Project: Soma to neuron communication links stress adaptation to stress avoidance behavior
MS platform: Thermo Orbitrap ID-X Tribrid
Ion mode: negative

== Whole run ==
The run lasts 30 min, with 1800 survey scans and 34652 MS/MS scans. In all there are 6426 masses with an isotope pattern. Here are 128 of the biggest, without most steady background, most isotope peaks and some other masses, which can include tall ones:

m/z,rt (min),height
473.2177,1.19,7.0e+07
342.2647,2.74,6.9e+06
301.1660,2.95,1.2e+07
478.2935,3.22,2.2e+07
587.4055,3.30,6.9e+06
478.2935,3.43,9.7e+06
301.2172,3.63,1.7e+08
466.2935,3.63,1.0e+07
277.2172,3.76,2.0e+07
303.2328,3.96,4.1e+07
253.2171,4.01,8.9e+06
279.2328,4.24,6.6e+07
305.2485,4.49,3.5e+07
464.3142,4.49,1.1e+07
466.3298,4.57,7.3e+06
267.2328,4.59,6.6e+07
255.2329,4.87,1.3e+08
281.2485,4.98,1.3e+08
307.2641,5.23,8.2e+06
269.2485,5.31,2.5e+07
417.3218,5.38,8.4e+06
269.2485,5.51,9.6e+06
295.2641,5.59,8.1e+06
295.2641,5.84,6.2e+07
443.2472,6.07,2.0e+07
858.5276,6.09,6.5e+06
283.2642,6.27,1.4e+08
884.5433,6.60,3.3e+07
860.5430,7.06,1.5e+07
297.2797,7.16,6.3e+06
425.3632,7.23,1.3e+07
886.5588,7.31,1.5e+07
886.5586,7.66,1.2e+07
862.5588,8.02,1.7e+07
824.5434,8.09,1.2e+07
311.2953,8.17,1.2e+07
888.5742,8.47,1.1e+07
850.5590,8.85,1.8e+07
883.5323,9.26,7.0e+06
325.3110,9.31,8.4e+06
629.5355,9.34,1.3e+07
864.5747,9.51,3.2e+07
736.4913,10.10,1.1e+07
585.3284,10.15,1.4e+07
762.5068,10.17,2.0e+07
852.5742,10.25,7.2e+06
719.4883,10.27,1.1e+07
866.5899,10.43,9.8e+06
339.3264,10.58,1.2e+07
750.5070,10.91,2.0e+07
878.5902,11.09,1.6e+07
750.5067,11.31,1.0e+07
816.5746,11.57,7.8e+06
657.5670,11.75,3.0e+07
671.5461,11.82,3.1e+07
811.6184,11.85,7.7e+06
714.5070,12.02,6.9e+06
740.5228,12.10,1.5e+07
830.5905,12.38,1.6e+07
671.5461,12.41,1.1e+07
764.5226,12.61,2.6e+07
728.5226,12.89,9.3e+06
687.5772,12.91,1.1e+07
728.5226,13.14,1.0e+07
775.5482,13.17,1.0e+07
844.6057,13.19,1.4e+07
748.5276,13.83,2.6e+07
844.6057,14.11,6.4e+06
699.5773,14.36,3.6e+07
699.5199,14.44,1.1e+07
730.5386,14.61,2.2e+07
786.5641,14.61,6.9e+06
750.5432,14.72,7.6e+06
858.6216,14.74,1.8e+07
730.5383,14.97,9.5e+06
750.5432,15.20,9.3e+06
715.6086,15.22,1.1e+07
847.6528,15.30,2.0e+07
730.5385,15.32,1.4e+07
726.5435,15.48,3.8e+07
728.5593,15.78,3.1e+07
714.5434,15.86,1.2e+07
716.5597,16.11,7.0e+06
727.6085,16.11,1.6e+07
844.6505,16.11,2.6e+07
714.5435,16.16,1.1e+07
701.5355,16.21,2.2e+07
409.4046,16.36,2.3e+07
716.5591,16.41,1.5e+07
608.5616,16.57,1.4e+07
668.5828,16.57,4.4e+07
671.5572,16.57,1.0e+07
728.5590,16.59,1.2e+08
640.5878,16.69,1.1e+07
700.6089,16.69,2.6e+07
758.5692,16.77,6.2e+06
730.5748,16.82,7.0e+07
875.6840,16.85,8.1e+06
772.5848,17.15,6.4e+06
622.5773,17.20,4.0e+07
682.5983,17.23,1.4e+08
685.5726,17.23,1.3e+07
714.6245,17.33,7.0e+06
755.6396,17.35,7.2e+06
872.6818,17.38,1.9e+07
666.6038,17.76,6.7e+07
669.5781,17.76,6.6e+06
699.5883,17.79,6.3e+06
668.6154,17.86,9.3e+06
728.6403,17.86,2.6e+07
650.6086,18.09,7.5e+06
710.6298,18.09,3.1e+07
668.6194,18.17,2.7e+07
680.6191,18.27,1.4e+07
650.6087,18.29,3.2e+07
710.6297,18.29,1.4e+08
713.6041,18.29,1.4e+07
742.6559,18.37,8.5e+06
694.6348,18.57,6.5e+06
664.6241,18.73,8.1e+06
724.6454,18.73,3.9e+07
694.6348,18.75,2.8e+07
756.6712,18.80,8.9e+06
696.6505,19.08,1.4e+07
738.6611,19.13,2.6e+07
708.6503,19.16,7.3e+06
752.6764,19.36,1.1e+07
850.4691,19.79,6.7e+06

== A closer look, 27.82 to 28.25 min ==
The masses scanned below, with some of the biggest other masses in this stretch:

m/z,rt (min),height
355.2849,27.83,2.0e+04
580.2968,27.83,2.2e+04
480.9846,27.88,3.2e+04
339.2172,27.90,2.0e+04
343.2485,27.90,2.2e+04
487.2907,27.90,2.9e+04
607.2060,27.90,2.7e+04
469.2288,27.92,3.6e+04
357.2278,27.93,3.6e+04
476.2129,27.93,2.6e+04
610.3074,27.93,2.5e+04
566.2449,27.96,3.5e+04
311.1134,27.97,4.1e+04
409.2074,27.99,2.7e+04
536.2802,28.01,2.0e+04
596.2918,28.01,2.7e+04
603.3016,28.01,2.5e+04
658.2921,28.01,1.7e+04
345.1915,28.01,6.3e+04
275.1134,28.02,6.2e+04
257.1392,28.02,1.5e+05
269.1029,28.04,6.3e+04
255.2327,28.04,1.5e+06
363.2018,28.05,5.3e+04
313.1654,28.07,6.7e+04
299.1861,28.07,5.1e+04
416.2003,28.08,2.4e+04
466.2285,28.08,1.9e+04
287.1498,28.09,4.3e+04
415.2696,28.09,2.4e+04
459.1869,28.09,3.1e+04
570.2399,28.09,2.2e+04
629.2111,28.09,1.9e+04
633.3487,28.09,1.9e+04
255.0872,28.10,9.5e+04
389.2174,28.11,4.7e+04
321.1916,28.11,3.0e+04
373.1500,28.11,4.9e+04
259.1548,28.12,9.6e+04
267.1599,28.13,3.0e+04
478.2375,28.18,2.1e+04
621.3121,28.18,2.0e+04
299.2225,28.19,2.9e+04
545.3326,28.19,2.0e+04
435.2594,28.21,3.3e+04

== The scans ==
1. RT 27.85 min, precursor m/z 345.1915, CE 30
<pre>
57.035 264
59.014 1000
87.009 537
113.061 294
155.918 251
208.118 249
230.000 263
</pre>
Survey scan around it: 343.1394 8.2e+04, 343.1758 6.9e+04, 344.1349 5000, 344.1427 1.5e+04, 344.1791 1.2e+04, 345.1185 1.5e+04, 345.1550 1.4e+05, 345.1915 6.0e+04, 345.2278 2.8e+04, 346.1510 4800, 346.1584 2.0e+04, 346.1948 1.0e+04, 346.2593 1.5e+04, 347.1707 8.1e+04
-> The ion is C17H29O7-. Estimated probability 0.98.
Peak assignments: 57.035 C3H5O- | 59.014 C2H3O2- | 87.009 C3H3O3- | 113.061 C6H9O2-

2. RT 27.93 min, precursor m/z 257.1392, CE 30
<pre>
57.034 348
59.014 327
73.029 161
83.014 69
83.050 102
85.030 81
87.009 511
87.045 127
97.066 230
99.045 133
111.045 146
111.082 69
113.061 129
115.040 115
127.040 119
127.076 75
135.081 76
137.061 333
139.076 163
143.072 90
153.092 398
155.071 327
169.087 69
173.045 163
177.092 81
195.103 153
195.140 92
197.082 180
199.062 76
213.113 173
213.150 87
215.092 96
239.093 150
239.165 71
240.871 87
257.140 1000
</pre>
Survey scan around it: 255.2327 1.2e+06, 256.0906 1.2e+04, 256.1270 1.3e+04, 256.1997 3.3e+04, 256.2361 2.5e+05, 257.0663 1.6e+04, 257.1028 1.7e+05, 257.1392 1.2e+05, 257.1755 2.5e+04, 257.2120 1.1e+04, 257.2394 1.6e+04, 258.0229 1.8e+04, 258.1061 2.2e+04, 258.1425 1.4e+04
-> The ion is C13H21O5-. Estimated probability 0.91.
Peak assignments: 57.034 C3H5O- | 59.014 C2H3O2- | 73.029 C3H5O2- | 83.014 C4H3O2- | 83.050 C5H7O- | 85.030 C4H5O2- | 87.009 C3H3O3- | 87.045 C4H7O2- | 97.066 C6H9O- | 99.045 C5H7O2- | 111.045 C6H7O2- | 111.082 C7H11O- | 113.061 C6H9O2- | 115.040 C5H7O3- | 127.040 C6H7O3- | 127.076 C7H11O2- | 135.081 C9H11O- | 137.061 C8H9O2- | 139.076 C8H11O2- | 143.072 C7H11O3- | 153.092 C9H13O2- | 155.071 C8H11O3- | 169.087 C9H13O3- (C4H8O2 lost) | 173.045 C7H9O5- (C6H12 lost) | 177.092 C11H13O2- | 195.103 C11H15O3- (C2H6O2 lost) | 195.140 C12H19O2- (CH2O3 lost) | 197.082 C10H13O4- (C3H8O lost) | 199.062 C9H11O5- (C4H10 lost) | 213.113 C11H17O4- (C2H4O lost) | 213.150 C12H21O3- (CO2 lost) | 215.092 C10H15O5- (C3H6 lost) | 257.140 precursor

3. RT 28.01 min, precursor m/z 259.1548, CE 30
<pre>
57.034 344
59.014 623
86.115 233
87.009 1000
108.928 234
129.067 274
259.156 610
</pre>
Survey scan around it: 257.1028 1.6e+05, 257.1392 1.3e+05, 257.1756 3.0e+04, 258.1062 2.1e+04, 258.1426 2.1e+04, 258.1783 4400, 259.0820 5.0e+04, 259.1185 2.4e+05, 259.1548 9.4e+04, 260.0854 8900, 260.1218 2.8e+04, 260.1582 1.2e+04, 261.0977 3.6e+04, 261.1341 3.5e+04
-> The ion is C13H23O5-. Estimated probability 0.99.
Peak assignments: 57.034 C3H5O- | 59.014 C2H3O2- | 87.009 C3H3O3- | 259.156 precursor

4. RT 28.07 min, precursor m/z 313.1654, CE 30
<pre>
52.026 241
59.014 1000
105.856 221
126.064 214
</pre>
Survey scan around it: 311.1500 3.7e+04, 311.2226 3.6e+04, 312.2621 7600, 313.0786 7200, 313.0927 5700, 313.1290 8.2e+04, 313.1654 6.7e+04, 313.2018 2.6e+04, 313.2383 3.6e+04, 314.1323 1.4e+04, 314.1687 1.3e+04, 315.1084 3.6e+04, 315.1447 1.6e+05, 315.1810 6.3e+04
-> Ion formula probably C16H25O6-. Estimated probability 0.54. The spectrum may be mixed.
Peak assignments: 59.014 C2H3O2-

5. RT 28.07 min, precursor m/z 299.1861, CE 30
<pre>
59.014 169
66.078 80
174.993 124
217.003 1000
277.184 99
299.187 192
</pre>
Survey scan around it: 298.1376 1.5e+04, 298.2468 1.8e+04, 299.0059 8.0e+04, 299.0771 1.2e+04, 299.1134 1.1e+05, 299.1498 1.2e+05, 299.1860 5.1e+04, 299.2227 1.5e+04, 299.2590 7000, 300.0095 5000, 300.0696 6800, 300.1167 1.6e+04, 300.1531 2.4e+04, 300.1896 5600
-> Ion formula probably C16H27O5-. This ion alone may not settle the call. Much of the strong signal is not assigned to this ion. The spectrum may be mixed.

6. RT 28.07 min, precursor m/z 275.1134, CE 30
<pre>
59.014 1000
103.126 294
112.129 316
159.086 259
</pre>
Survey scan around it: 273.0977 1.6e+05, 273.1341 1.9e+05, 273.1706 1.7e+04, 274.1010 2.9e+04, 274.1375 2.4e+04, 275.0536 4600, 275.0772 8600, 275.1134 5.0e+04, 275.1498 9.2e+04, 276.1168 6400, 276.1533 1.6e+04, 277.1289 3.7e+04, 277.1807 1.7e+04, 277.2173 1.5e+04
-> Ion formula probably C12H19O7-. Estimated probability 0.85. The spectrum may be mixed.
Peak assignments: 59.014 C2H3O2-

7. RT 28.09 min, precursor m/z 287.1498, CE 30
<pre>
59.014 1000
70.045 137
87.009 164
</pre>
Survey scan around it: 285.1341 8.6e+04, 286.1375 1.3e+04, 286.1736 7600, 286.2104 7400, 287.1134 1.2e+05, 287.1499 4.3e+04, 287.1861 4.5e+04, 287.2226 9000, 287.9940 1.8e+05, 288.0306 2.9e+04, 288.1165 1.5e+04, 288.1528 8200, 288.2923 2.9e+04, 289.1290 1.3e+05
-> C14H23O6-; most likely C14H24O6 as [M-H]-. No structure assigned. Estimated probability 0.73. The spectrum may be mixed.
Peak assignments: 59.014 C2H3O2- | 87.009 C3H3O3-

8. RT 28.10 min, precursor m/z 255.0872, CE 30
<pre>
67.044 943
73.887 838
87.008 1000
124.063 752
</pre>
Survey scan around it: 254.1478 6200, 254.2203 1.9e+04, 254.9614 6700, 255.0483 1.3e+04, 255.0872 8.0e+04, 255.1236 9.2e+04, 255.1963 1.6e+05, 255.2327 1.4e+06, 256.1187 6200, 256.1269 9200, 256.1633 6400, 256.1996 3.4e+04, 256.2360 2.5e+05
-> The ion is C12H15O6-. A better scan would help confirm this. The spectrum may be mixed.

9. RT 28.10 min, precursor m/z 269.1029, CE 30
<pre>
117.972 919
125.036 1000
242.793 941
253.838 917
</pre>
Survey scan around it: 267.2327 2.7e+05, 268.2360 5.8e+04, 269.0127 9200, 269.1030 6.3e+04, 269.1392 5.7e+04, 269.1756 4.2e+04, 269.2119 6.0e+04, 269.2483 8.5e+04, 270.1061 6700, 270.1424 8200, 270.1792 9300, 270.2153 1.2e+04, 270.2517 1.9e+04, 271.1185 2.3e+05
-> Ion formula probably C13H17O6-. A better scan would help confirm this. The spectrum may be mixed.

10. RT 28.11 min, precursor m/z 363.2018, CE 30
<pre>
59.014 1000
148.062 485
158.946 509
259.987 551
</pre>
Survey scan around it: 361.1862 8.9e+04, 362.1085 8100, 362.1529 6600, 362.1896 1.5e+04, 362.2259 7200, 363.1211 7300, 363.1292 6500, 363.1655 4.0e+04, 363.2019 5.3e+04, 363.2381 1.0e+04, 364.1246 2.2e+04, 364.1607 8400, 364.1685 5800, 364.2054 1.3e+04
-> Ion formula probably C17H31O8-. A better scan would help confirm this. Much of the strong signal is not assigned to this ion. The spectrum may be mixed.

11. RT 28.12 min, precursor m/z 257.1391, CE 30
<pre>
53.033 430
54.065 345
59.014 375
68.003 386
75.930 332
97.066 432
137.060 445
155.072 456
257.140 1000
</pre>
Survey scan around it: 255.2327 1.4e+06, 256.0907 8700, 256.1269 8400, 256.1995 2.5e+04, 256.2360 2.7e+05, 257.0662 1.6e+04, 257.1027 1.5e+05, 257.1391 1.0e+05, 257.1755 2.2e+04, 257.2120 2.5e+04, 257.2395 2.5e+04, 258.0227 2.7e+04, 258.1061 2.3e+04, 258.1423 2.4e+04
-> The ion is C13H21O5-. A better scan would help confirm this. Estimated probability 0.94. The spectrum may be mixed.
Peak assignments: 59.014 C2H3O2- | 97.066 C6H9O- | 137.060 C8H9O2- | 155.072 C8H11O3- | 257.140 precursor

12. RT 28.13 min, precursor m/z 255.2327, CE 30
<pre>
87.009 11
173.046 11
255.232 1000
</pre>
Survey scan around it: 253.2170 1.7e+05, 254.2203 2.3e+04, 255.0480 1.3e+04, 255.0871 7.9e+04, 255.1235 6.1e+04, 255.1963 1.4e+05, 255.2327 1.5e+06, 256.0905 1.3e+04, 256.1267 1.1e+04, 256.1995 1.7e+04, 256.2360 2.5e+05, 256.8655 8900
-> Ion formula probably C16H31O2-. A better scan would help confirm this.

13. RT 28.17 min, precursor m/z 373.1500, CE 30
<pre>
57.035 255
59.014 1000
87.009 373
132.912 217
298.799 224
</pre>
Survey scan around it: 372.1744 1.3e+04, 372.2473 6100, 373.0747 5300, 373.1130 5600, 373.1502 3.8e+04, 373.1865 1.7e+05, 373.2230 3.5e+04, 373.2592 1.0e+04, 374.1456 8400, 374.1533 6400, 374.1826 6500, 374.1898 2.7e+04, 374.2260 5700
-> The ion is C17H25O9-. Estimated probability 0.91.
Peak assignments: 57.035 C3H5O- | 59.014 C2H3O2- | 87.009 C3H3O3-

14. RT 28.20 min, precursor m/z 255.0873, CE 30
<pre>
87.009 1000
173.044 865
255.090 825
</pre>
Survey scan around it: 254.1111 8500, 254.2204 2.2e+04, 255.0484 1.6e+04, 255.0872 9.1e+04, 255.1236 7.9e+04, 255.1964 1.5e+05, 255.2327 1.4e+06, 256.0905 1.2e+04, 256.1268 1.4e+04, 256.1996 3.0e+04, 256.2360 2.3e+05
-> The ion is C12H15O6-. Estimated probability 0.97.
Peak assignments: 87.009 C3H3O3- | 255.090 precursor

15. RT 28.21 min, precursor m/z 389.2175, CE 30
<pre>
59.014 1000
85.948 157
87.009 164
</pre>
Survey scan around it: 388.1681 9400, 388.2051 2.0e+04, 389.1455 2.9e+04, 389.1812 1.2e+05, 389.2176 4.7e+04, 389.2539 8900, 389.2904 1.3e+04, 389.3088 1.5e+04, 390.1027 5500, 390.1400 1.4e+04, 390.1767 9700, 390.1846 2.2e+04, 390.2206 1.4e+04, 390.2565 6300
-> The ion is C19H33O8-. Estimated probability 0.93. The spectrum may be mixed.
Peak assignments: 59.014 C2H3O2- | 87.009 C3H3O3-

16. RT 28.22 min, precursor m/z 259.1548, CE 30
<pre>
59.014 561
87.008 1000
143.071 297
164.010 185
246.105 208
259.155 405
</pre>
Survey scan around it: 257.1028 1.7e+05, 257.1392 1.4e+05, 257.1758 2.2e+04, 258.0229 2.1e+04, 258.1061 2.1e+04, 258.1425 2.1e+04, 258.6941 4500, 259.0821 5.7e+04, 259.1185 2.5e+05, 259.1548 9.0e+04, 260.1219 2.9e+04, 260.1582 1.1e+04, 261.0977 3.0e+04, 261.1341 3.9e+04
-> The ion is C13H23O5-. Estimated probability 0.97.
Peak assignments: 59.014 C2H3O2- | 87.008 C3H3O3- | 143.071 C7H11O3- | 259.155 precursor

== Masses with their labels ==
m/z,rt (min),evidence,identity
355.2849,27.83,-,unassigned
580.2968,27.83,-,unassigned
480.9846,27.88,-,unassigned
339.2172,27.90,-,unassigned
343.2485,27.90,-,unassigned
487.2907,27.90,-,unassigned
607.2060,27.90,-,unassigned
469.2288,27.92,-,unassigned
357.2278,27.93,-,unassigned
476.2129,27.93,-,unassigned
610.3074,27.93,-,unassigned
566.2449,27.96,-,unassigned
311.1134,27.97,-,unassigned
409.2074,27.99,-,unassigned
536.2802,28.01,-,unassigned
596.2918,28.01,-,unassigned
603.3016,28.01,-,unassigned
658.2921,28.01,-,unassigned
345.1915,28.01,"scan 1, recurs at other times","C17H29O7- (perhaps background, or a peak's tail)"
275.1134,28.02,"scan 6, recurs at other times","tentatively C12H19O7- (the spectrum may be mixed) (perhaps background, or a peak's tail)"
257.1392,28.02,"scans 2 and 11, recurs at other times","C13H21O5- (perhaps background, or a peak's tail)"
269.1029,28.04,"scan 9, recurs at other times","tentatively C13H17O6- (the spectrum may be mixed) (perhaps background, or a peak's tail)"
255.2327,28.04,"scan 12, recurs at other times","tentatively C16H31O2- (perhaps background, or a peak's tail)"
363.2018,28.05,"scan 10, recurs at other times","tentatively C17H31O8- (the spectrum may be mixed) (perhaps background, or a peak's tail)"
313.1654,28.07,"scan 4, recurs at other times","tentatively C16H25O6- (the spectrum may be mixed) (perhaps background, or a peak's tail)"
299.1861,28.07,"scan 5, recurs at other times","tentatively C16H27O5- (the spectrum may be mixed) (perhaps background, or a peak's tail)"
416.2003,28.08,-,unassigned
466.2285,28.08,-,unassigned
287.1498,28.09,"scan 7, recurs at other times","probably C14H24O6 [M-H]- (the spectrum may be mixed) (perhaps background, or a peak's tail)"
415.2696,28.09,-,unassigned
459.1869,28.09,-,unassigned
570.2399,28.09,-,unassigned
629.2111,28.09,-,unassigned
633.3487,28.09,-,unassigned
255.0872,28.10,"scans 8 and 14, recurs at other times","probably C12H15O6- (the spectrum may be mixed) (perhaps background, or a peak's tail)"
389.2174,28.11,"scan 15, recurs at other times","C19H33O8- (the spectrum may be mixed) (perhaps background, or a peak's tail)"
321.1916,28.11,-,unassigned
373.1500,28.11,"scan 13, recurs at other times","C17H25O9- (perhaps background, or a peak's tail)"
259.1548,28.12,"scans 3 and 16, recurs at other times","C13H23O5- (perhaps background, or a peak's tail)"
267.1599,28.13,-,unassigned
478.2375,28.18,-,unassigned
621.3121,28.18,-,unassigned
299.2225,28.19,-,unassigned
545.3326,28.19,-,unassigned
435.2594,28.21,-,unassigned